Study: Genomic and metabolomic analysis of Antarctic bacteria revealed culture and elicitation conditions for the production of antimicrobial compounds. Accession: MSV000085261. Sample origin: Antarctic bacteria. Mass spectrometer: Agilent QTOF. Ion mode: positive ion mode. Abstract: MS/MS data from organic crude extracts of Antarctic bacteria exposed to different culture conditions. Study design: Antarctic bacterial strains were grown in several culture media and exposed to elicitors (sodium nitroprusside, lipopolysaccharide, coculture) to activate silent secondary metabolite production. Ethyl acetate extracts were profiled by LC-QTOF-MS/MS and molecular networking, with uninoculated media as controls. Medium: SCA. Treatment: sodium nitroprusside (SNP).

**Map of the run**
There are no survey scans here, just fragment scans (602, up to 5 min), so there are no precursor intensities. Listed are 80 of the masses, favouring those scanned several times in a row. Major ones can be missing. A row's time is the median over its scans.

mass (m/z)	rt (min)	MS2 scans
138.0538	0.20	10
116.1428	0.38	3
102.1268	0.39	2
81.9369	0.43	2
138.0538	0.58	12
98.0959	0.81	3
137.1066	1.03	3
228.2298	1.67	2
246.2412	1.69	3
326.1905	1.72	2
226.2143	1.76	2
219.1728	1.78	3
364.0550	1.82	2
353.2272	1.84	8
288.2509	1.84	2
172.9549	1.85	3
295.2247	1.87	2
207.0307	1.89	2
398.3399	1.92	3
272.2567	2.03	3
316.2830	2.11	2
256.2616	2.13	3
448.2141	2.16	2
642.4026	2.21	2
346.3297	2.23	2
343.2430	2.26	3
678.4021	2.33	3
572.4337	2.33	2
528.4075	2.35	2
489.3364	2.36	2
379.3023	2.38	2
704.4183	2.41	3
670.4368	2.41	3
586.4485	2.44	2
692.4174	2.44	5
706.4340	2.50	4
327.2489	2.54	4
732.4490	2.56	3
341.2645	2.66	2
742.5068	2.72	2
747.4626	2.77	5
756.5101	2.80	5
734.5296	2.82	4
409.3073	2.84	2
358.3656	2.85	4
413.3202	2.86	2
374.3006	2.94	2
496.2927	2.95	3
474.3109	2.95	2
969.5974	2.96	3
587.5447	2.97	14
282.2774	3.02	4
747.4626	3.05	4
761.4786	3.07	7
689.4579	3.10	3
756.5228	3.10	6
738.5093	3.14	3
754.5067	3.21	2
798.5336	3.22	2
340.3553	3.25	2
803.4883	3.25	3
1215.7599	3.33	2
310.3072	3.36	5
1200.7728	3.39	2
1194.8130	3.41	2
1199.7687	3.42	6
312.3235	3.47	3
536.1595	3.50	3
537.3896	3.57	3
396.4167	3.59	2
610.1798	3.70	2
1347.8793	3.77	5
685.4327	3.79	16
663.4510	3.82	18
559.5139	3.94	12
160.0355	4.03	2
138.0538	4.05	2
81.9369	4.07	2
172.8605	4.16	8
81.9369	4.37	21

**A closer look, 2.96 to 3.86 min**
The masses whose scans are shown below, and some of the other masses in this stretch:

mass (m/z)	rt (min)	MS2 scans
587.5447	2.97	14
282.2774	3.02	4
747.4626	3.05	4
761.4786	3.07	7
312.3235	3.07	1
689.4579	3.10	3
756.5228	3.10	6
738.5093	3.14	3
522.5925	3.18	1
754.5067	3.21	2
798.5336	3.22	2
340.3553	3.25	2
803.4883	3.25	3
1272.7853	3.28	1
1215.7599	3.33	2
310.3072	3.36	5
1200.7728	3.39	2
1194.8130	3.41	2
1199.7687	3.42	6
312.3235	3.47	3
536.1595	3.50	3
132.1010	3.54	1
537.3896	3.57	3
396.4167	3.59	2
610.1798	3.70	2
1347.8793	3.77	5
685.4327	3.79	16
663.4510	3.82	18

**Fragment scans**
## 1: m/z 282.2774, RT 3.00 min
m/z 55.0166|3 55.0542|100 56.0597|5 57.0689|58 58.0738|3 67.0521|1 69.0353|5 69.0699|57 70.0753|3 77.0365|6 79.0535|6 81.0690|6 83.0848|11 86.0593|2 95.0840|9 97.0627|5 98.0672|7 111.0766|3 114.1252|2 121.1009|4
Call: Composition C18H36NO+; not identified further. Class: Fatty Acyls.
Annotated peaks: 55.0542 = C4H7+ | 57.0689 = C4H9+ | 69.0699 = C5H9+ | 79.0535 = C6H7+ | 81.0690 = C6H9+ | 83.0848 = C6H11+ | 95.0840 = C7H11+ | 121.1009 = C9H13+

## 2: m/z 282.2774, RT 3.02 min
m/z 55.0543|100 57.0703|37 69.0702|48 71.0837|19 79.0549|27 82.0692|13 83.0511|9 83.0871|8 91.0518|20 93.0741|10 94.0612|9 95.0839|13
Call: Composition C18H36NO+; not identified further. Class: Fatty Acyls.
Annotated peaks: 55.0543 = C4H7+ | 57.0703 = C4H9+ | 69.0702 = C5H9+ | 71.0837 = C5H11+ | 79.0549 = C6H7+ | 95.0839 = C7H11+

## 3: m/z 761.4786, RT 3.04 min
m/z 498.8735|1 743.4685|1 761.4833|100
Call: Tentatively COC1CC(CCC2CCC(C)C(C(C)C(=O)O)O2)OC2(OC(C)(C3CCC(C)(C4OC(C5OC(O)(CO)C(C)CC5C)CC4C)O3)CC2C)C1C or a related isomer (C41H70O11, [M+Na]+). Another ion of the same compound would help confirm this.
Annotated peaks: 743.4685 = C41H68NaO10+ | 761.4833 = C41H70NaO11+ precursor

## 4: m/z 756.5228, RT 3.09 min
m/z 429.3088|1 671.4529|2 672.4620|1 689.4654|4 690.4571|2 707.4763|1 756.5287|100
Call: Comes out with scan 3, and together they fit one molecule, C41H70O11, as [M+Na]+ there and [M+NH4]+ here. The ion is then C41H74NO11+.
Annotated peaks: 671.4529 = C40H63O8+ | 672.4620 = C36H66NO10+ | 689.4654 = C40H65O9+ | 690.4571 = C39H64NO9+ | 707.4763 = C40H67O10+ | 756.5287 = C41H74NO11+ precursor

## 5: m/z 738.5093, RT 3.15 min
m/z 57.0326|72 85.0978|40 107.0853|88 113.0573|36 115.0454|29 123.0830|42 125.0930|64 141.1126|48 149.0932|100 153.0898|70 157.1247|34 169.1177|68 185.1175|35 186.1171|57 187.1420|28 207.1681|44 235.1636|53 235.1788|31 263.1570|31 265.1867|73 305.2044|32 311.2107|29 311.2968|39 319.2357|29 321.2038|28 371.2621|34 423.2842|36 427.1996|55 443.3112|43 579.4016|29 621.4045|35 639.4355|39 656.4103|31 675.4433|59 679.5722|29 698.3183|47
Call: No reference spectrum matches. No confident formula. Fragments with one fitting formula: 107.0853 C8H11+, 57.0326 C3H5O+.

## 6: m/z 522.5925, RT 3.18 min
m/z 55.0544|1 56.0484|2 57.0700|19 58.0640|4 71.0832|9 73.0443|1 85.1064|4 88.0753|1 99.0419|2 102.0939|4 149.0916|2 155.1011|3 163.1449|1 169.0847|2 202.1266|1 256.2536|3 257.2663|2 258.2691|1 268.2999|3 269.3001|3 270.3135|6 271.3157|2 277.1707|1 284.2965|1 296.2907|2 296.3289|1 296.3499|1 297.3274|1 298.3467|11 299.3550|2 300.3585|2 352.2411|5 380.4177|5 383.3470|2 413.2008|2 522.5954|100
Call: Composition C36H76N+; not identified further. A better scan would help confirm this.

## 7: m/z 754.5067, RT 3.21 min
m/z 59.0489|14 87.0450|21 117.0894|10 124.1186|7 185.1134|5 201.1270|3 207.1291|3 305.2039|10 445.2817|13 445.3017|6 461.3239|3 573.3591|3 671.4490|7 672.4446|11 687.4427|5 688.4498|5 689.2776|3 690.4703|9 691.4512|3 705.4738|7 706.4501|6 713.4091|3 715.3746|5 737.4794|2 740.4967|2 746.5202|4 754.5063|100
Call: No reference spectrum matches. No confident formula. Neutral losses: NH3 to 737.4794. Fragments with one fitting formula: 87.0450 C4H7O2+, 59.0489 C3H7O+.

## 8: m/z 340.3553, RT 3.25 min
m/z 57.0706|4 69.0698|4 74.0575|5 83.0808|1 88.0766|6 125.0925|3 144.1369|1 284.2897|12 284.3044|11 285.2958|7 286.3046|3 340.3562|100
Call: Tentative composition C22H46NO+.

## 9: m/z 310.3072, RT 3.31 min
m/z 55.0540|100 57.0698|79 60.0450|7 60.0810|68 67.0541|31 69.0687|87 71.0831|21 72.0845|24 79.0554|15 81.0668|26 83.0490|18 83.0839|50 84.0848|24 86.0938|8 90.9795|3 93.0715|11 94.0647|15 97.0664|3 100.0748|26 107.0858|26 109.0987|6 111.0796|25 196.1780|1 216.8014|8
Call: Composition C20H40NO+; not identified further.
Annotated peaks: 55.0540 = C4H7+ | 57.0698 = C4H9+ | 60.0450 = C2H6NO+ | 60.0810 = C3H10N+ | 67.0541 = C5H7+ | 69.0687 = C5H9+ | 79.0554 = C6H7+ | 83.0490 = C5H7O+ | 83.0839 = C6H11+ | 94.0647 = C6H8N+ | 100.0748 = C5H10NO+ | 107.0858 = C8H11+ | 111.0796 = C7H11O+

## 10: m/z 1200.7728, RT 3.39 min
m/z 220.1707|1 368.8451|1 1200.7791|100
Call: Tentative composition C73H108NaO12+. The selected precursor is its M+1 isotope peak.

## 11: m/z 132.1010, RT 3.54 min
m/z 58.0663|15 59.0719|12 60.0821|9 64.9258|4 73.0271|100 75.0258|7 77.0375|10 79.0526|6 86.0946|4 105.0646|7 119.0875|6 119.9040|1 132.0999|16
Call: Composition C6H14NO2+; not identified further.
Annotated peaks: 58.0663 = C3H8N+ | 60.0821 = C3H10N+ | 73.0271 = C3H5O2+ | 79.0526 = C6H7+ | 132.0999 = C6H14NO2+ precursor
Candidates, with the chance of each: (2-hydroxy-3-oxopropyl)-trimethylazanium, C[N+](C)(C)CC(O)C=O as [M]+: 0.09 | acetyloxymethyl(trimethyl)azanium, CC(=O)OC[N+](C)(C)C as [M]+: 0.07 | 2-formyloxyethyl(trimethyl)azanium, C[N+](C)(C)CCOC=O as [M]+: 0.04 | Beta-alanine betaine, C[N+](C)(C)CCC(=O)[O-] as [M]+: 0.04 | not listed: 0.76

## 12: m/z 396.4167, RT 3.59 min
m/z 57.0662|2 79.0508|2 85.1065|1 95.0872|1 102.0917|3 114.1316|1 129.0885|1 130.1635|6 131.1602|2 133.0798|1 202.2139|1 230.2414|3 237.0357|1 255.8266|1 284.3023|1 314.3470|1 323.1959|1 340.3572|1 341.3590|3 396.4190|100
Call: Tentative composition C26H54NO+. A better scan would help confirm this.

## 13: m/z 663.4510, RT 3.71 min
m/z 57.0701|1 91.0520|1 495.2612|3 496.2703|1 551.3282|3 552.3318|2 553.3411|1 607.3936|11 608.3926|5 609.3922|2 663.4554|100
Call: C42H63O4P, [M+H]+: Tris(2,4-di-tert-butylphenyl)phosphate or an isomer (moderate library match). CC(C)(C)c1ccc(OP(=O)(Oc2ccc(C(C)(C)C)cc2C(C)(C)C)Oc2ccc(C(C)(C)C)cc2C(C)(C)C)c(C(C)(C)C)c1. (Organic acids and derivatives > Organic phosphoric acids and derivatives).
Annotated peaks: 551.3282 = C34H48O4P+ | 607.3936 = C38H56O4P+ | 663.4554 = C42H64O4P+ precursor

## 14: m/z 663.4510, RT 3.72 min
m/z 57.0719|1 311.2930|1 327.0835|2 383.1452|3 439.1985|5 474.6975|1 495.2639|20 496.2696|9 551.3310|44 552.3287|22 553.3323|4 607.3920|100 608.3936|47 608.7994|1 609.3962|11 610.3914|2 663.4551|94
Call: Tris(2,4-di-tert-butylphenyl)phosphate, C42H63O4P, [M+H]+, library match (level 2). SMILES CC(C)(C)c1ccc(OP(=O)(Oc2ccc(C(C)(C)C)cc2C(C)(C)C)Oc2ccc(C(C)(C)C)cc2C(C)(C)C)c(C(C)(C)C)c1. Class: Organic acids and derivatives / Organic phosphoric acids and derivatives.
Annotated peaks: 495.2639 = C30H40O4P+ | 551.3310 = C34H48O4P+ | 607.3920 = C38H56O4P+ | 663.4551 = C42H64O4P+ precursor

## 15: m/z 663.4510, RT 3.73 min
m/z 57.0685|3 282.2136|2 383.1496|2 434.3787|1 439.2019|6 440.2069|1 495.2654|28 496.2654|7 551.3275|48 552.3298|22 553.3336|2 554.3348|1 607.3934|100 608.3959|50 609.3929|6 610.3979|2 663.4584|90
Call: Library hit: Tris(2,4-di-tert-butylphenyl)phosphate; C42H63O4P; [M+H]+; CC(C)(C)c1ccc(OP(=O)(Oc2ccc(C(C)(C)C)cc2C(C)(C)C)Oc2ccc(C(C)(C)C)cc2C(C)(C)C)c(C(C)(C)C)c1. (Organic phosphoric acids and derivatives).
Annotated peaks: 439.2019 = C26H32O4P+ | 495.2654 = C30H40O4P+ | 551.3275 = C34H48O4P+ | 607.3934 = C38H56O4P+ | 663.4584 = C42H64O4P+ precursor

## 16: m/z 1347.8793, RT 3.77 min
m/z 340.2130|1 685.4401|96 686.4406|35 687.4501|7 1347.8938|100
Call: Appears at about the same time as scan 14, and the two masses fit one molecule, C42H63O4P, as [M+H]+ there and [2M+Na]+ here. That would make the ion C84H126NaO8P2+.

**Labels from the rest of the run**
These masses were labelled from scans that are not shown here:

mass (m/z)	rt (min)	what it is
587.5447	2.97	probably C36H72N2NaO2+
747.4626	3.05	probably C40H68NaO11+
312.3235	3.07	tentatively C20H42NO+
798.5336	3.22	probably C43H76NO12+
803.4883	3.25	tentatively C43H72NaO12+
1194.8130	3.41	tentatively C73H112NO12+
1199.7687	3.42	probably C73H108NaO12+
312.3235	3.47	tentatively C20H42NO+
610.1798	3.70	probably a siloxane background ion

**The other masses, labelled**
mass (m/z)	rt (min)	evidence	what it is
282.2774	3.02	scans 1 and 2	C18H36NO+
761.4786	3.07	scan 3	tentatively COC1CC(CCC2CCC(C)C(C(C)C(=O)O)O2)OC2(OC(C)(C3CCC(C)(C4OC(C5OC(O)(CO)C(C)CC5C)CC4C)O3)CC2C)C1C or an isomer, C41H70O11 [M+Na]+
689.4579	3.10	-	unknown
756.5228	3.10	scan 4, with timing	probably [M+NH4]+ of the molecule that gives 761.4786 (C41H70O11)
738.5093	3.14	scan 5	unknown
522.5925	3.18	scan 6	probably C36H76N+
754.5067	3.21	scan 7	unknown
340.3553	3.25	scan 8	tentatively C22H46NO+
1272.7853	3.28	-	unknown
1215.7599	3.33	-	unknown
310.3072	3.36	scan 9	C20H40NO+
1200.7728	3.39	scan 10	perhaps an isotope peak of C73H108NaO12+
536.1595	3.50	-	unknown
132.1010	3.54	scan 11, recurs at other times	C6H14NO2+ (perhaps background, or a peak's tail)
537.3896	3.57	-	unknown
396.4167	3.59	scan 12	tentatively C26H54NO+
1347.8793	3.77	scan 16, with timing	probably [2M+Na]+ of the molecule that gives 663.4510 (putatively Tris(2,4-di-tert-butylphenyl)phosphate), usually a lab contaminant
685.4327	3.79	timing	probably [M+Na]+ of the molecule that gives 663.4510 (putatively Tris(2,4-di-tert-butylphenyl)phosphate), usually a lab contaminant
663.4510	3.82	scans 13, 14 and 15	putatively Tris(2,4-di-tert-butylphenyl)phosphate, C42H63O4P [M+H]+, usually a lab contaminant

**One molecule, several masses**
- At 3.07 min, 2 masses probably come from one molecule, tentatively COC1CC(CCC2CCC(C)C(C(C)C(=O)O)O2)OC2(OC(C)(C3CCC(C)(C4OC(C5OC(O)(CO)C(C)CC5C)CC4C)O3)CC2C)C1C or an isomer (C41H70O11): 761.4786 [M+Na]+ and 756.5228 [M+NH4]+.
- At 3.82 min, 3 masses probably come from one molecule, putatively Tris(2,4-di-tert-butylphenyl)phosphate (C42H63O4P), usually a lab contaminant: 663.4510 [M+H]+, 685.4327 [M+Na]+ and 1347.8793 [2M+Na]+.